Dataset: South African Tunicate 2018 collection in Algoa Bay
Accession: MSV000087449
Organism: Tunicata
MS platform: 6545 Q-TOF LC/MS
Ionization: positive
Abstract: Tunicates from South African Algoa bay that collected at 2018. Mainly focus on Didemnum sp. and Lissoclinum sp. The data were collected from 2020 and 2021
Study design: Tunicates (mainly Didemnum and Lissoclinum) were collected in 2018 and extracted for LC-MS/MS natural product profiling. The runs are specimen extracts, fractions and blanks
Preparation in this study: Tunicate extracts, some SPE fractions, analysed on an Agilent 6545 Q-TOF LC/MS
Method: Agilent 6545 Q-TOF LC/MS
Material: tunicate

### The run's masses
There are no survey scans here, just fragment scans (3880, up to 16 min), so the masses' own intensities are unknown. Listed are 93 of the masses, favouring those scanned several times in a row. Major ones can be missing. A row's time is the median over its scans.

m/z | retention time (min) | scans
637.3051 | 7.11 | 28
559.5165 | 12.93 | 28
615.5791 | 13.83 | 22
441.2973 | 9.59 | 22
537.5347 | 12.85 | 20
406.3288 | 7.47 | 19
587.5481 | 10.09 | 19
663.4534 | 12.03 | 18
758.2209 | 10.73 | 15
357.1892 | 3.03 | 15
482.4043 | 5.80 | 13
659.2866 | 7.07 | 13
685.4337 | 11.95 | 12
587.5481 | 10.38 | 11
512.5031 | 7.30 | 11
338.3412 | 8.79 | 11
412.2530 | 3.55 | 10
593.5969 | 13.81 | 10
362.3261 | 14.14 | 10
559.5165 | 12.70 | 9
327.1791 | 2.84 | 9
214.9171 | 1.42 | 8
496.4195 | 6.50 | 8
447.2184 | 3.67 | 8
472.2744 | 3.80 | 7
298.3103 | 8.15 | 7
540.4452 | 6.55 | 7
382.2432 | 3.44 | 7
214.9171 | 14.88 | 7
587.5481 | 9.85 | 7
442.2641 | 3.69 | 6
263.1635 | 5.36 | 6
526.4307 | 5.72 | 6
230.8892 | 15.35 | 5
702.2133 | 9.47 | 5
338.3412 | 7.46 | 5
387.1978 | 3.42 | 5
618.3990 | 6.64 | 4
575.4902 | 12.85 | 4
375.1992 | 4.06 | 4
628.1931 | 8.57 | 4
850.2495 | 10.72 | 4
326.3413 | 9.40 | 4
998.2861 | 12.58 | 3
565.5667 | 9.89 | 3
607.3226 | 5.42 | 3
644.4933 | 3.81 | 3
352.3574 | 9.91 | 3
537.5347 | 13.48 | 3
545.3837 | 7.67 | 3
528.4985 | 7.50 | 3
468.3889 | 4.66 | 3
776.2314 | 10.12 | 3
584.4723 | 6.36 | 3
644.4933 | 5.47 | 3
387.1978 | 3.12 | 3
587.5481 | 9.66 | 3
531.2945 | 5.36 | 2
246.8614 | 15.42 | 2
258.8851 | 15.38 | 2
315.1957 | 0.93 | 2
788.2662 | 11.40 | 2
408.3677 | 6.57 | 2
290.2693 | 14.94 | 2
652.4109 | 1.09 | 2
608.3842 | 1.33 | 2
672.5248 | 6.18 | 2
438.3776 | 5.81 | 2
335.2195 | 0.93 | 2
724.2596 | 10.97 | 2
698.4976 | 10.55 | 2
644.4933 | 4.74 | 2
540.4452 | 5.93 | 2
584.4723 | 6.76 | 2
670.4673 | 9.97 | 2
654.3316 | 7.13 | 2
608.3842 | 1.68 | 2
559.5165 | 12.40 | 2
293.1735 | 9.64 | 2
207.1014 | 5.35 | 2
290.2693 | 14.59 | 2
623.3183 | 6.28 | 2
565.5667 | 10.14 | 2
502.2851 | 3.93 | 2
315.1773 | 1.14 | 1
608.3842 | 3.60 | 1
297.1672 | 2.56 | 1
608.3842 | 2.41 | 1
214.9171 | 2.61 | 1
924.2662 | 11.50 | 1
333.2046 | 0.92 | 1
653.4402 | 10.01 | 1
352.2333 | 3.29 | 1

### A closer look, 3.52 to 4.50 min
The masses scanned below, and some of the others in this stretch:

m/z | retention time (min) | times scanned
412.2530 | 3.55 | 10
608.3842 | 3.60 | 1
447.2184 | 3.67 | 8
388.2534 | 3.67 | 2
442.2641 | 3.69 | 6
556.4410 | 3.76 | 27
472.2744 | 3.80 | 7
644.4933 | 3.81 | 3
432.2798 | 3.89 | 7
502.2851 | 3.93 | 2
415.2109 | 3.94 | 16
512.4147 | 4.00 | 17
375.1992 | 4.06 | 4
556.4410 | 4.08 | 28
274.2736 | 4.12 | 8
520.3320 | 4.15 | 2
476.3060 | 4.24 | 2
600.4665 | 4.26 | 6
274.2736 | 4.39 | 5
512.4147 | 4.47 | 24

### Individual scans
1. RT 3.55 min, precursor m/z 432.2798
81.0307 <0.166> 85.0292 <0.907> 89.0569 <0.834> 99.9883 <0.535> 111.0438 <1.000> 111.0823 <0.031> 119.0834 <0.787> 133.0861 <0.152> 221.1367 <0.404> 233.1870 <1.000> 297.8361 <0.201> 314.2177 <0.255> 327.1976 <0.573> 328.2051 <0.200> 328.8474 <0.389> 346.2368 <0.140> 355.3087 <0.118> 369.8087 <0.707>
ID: Best ion formula, uncertain: C18H42NO10+. A better scan would help confirm this. Some main peaks are unassigned, so the spectrum may be mixed.

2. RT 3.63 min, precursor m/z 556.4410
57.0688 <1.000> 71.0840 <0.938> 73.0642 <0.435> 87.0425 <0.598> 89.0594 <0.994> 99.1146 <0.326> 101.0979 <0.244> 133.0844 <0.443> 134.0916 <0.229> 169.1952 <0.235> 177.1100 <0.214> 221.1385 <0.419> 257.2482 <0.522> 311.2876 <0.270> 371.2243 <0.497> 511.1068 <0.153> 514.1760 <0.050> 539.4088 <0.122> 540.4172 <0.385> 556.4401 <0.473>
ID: The ion is C28H62NO9+.

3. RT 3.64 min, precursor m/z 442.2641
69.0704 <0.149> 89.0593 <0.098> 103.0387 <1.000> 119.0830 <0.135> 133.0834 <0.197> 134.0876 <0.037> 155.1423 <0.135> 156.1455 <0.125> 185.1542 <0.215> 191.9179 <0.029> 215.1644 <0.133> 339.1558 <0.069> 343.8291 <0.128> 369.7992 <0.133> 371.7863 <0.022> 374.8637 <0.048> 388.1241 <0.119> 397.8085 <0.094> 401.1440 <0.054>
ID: Ranked ion formulas (unconfirmed): C19H40NO10+ 0.37. Fragments with one fitting formula: 103.0387 C4H7O3+, 89.0593 C4H9O2+, 69.0704 C5H9+.

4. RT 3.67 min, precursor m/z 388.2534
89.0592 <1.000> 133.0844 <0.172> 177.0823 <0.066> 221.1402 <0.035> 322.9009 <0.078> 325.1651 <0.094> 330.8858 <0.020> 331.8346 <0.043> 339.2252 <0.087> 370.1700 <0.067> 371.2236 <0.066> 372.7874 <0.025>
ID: Likely Octaethylene glycol, OCCOCCOCCOCCOCCOCCOCCOCCO (C16H34O9, [M+NH4]+). (p = 0.85). Class: Organooxygen compounds. A better scan would help confirm this.
Structure candidates for C16H34O9 [M+NH4]+, most likely first: Octaethylene glycol, OCCOCCOCCOCCOCCOCCOCCOCCO (0.85); not listed (0.15)
Peak formulas, by exact mass: 89.0592 C4H9O2+ from *CCOCCO

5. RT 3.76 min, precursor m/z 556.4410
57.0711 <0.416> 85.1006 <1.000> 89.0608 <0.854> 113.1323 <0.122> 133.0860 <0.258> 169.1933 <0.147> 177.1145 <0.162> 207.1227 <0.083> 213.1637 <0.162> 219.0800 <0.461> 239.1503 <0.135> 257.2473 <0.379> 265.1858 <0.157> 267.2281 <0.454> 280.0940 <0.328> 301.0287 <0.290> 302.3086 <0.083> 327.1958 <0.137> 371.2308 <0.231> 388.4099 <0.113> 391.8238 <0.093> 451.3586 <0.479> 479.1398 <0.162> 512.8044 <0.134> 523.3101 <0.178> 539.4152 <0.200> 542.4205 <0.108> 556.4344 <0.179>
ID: Ion C28H62NO9+, likely [M+NH4]+ of C28H58O9; structure open.

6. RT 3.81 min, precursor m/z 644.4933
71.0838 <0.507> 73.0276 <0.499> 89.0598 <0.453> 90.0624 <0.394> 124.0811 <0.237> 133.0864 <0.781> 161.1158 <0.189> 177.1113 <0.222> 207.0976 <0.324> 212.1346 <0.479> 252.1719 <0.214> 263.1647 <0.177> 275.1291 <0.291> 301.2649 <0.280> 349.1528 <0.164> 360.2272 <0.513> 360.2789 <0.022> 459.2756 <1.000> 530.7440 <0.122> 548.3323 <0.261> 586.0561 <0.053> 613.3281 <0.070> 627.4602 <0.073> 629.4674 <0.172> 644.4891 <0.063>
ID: Ion C32H70NO11+, likely [M+NH4]+ of C32H66O11; structure open.

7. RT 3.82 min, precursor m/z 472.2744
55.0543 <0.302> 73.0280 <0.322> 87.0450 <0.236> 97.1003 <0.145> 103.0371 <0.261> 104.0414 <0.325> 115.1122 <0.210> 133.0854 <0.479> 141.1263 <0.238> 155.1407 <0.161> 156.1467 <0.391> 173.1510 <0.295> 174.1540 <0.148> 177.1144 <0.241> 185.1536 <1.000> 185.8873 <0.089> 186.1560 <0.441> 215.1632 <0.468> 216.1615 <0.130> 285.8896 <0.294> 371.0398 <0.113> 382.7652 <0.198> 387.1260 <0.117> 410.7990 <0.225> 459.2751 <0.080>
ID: Fragments with one fitting formula: 115.1122 C7H15O+, 97.1003 C7H13+, 73.0280 C3H5O2+, 55.0543 C4H7+.

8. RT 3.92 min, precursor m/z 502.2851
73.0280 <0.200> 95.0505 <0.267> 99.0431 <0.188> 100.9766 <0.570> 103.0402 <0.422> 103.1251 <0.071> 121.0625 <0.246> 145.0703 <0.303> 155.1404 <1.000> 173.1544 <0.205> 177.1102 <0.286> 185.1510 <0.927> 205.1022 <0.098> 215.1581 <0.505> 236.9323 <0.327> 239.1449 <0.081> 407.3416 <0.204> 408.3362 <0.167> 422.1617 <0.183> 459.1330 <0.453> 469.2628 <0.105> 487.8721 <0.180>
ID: Fragments with one fitting formula: 173.1544 C10H21O2+, 73.0280 C3H5O2+.

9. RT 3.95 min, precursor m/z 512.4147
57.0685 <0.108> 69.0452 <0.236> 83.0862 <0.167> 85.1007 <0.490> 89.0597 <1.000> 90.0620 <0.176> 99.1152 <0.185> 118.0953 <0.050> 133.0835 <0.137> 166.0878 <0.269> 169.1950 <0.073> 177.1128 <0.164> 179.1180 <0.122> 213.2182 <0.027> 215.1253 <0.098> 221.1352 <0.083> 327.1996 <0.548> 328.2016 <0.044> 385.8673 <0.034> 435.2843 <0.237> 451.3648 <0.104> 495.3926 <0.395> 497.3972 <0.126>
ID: Ion C26H58NO8+, likely [M+NH4]+ of C26H54O8; structure open. (p = 0.75).
Structure candidates for C26H54O8 [M+NH4]+, most likely first: Dodecylheptaglycol, CCCCCCCCCCCCOCCOCCOCCOCCOCCOCCOCCO (0.38); CCCCCCOCCOCCOCCOCCOCCOCCOCCOCCCCCC (0.03); not listed (0.59)
Peak formulas, by exact mass: 83.0862 C6H11+; 85.1007 C6H13+; 89.0597 C4H9O2+; 169.1950 C12H25+; 177.1128 C8H17O4+; 327.1996 C14H31O8+; 451.3648 C24H51O7+ loss of C2H7NO

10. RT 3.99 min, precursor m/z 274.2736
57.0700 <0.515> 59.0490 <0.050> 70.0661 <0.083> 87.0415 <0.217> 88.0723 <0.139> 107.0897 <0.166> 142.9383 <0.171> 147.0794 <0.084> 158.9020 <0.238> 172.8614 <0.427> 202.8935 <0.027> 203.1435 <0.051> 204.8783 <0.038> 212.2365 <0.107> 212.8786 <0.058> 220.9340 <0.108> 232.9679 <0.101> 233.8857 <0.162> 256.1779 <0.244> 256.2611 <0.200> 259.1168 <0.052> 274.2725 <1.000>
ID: The ion is C16H36NO2+. Some main peaks are unassigned, so the spectrum may be mixed.

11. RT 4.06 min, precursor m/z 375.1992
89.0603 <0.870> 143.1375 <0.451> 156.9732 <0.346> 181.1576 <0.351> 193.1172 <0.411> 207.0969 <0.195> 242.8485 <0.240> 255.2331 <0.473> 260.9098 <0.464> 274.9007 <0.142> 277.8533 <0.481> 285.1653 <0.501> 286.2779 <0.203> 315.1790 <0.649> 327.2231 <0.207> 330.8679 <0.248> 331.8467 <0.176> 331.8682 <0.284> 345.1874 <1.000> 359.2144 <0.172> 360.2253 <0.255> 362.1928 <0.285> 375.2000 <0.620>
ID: Best ion formula, uncertain: C16H32NaO8+. A better scan would help confirm this.

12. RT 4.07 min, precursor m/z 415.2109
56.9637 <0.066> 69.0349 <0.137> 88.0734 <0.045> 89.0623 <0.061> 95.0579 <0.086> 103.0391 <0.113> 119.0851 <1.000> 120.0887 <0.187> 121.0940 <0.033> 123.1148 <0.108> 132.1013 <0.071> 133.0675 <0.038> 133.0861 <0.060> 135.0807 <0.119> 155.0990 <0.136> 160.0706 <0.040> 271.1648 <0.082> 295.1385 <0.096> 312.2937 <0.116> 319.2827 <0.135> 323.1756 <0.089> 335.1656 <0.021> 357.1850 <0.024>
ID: Ion C24H31O6+, likely [M+H]+ of C24H30O6; structure open. (p = 0.80).
Structure candidates for C24H30O6 [M+H]+, most likely first: Austinoneol, C=C1C2(C)CC3=C(C)C4(C=CC(=O)OC4(C)C)CCC3(C)C1(C(=O)OC)C(=O)C2O (0.13); CCc1ccc(C2OC3COC(c4ccc(CC)cc4)OC3C(C(O)CO)O2)cc1 (0.03); not listed (0.84)
Peak formulas, by exact mass: 103.0391 C4H7O3+; 119.0851 C9H11+; 135.0807 C9H11O+

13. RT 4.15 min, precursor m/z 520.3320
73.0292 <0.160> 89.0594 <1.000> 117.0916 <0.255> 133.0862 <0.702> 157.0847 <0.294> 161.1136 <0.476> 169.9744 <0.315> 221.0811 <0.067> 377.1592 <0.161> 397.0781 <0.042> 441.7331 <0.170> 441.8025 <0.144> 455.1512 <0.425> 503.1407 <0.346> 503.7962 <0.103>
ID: Likely undecaethylene glycol, OCCOCCOCCOCCOCCOCCOCCOCCOCCOCCOCCO (C22H46O12, [M+NH4]+).

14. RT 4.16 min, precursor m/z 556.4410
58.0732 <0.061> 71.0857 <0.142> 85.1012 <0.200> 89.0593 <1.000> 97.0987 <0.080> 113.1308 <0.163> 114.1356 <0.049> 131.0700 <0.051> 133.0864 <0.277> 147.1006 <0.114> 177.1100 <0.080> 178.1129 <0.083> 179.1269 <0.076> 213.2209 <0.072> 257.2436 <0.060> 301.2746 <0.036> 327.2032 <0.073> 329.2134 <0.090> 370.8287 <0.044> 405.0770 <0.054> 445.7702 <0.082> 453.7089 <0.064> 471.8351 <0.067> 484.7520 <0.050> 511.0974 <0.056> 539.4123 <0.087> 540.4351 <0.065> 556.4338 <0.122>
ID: Tentatively Octaethylene glycol monododecyl ether, CCCCCCCCCCCCOCCOCCOCCOCCOCCOCCOCCOCCO or a related isomer (C28H58O9, [M+NH4]+). (p = 0.52). Class: Organooxygen compounds.
Peak formulas, by exact mass: 71.0857 C5H11+; 85.1012 C6H13+; 89.0593 C4H9O2+; 131.0700 C6H11O3+; 133.0864 C6H13O3+; 147.1006 C7H15O3+; 179.1269 C8H19O4+; 213.2209 C14H29O+; 539.4123 C28H59O9+ loss of NH3

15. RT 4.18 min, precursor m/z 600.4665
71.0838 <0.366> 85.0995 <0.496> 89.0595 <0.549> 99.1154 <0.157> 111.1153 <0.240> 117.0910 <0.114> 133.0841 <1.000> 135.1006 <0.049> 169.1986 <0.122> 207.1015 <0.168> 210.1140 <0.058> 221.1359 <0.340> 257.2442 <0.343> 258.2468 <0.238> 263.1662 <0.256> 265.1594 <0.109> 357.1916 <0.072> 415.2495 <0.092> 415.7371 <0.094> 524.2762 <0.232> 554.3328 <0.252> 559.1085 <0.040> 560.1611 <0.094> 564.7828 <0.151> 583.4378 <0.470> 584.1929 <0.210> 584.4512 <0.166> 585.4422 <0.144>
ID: The ion is C30H66NO10+. Some main peaks are unassigned, so the spectrum may be mixed.

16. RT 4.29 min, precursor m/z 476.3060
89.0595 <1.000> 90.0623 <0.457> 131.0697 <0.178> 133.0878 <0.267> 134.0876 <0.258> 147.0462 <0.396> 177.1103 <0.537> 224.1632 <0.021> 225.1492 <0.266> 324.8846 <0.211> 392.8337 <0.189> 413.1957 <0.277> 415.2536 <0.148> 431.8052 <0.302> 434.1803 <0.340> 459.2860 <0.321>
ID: Best ion formula, uncertain: C20H46NO11+. Some main peaks are unassigned, so the spectrum may be mixed.

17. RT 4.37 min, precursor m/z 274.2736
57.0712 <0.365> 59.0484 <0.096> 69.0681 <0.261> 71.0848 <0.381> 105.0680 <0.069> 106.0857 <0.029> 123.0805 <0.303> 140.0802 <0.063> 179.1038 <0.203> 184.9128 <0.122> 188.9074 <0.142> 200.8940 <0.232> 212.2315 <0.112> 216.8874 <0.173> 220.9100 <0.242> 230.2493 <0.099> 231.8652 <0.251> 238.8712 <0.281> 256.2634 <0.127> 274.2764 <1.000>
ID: Neutral losses: H2O to 256.2634. Fragments with one fitting formula: 106.0857 C4H12NO2+, 71.0848 C5H11+, 59.0484 C3H7O+.

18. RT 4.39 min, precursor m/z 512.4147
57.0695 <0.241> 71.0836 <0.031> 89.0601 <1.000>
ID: Ion C26H58NO8+, likely [M+NH4]+ of C26H54O8; structure open. (p = 0.71).
Structure candidates for C26H54O8 [M+NH4]+, most likely first: Dodecylheptaglycol, CCCCCCCCCCCCOCCOCCOCCOCCOCCOCCOCCO (0.26); CCCCCCCCOCCOCCOCCOCCOCCOCCOCCOCCCC (0.04); CC(C)(C)CCCOCCOCCOCCOCCOCCOCCOCCOCC(C)(C)C (0.03); not listed (0.67)
Peak formulas, by exact mass: 57.0695 C4H9+; 89.0601 C4H9O2+

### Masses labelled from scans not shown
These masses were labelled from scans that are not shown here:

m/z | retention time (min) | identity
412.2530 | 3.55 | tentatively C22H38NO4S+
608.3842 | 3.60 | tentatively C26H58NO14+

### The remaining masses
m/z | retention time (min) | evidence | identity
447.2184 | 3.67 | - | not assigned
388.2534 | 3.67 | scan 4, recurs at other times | likely Octaethylene glycol, C16H34O9 [M+NH4]+, usually a lab contaminant (perhaps background, or a peak's tail)
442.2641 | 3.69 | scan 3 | not assigned
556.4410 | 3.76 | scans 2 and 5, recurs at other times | probably C28H58O9 [M+NH4]+ (perhaps background, or a peak's tail)
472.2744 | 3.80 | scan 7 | not assigned
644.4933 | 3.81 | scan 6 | probably C32H66O11 [M+NH4]+
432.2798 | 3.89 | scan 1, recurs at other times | tentatively C18H42NO10+ (the spectrum may be mixed) (perhaps background, or a peak's tail)
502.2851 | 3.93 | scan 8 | not assigned
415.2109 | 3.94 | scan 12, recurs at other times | probably C24H30O6 [M+H]+ (perhaps background, or a peak's tail)
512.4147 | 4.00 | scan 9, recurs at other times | probably C26H54O8 [M+NH4]+ (perhaps background, or a peak's tail)
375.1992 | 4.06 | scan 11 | tentatively C16H32NaO8+
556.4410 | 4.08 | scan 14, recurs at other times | tentatively Octaethylene glycol monododecyl ether or an isomer, C28H58O9 [M+NH4]+, usually a lab contaminant (perhaps background, or a peak's tail)
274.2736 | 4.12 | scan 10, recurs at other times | probably C16H36NO2+ (the spectrum may be mixed) (perhaps background, or a peak's tail)
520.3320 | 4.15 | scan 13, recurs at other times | likely undecaethylene glycol, C22H46O12 [M+NH4]+, usually a lab contaminant (perhaps background, or a peak's tail)
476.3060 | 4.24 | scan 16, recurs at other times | tentatively C20H46NO11+ (the spectrum may be mixed) (perhaps background, or a peak's tail)
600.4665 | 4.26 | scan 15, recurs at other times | probably C30H66NO10+ (the spectrum may be mixed) (perhaps background, or a peak's tail)
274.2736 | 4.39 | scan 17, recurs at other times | not assigned (perhaps background, or a peak's tail)
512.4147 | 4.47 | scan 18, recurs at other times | probably C26H54O8 [M+NH4]+ (perhaps background, or a peak's tail)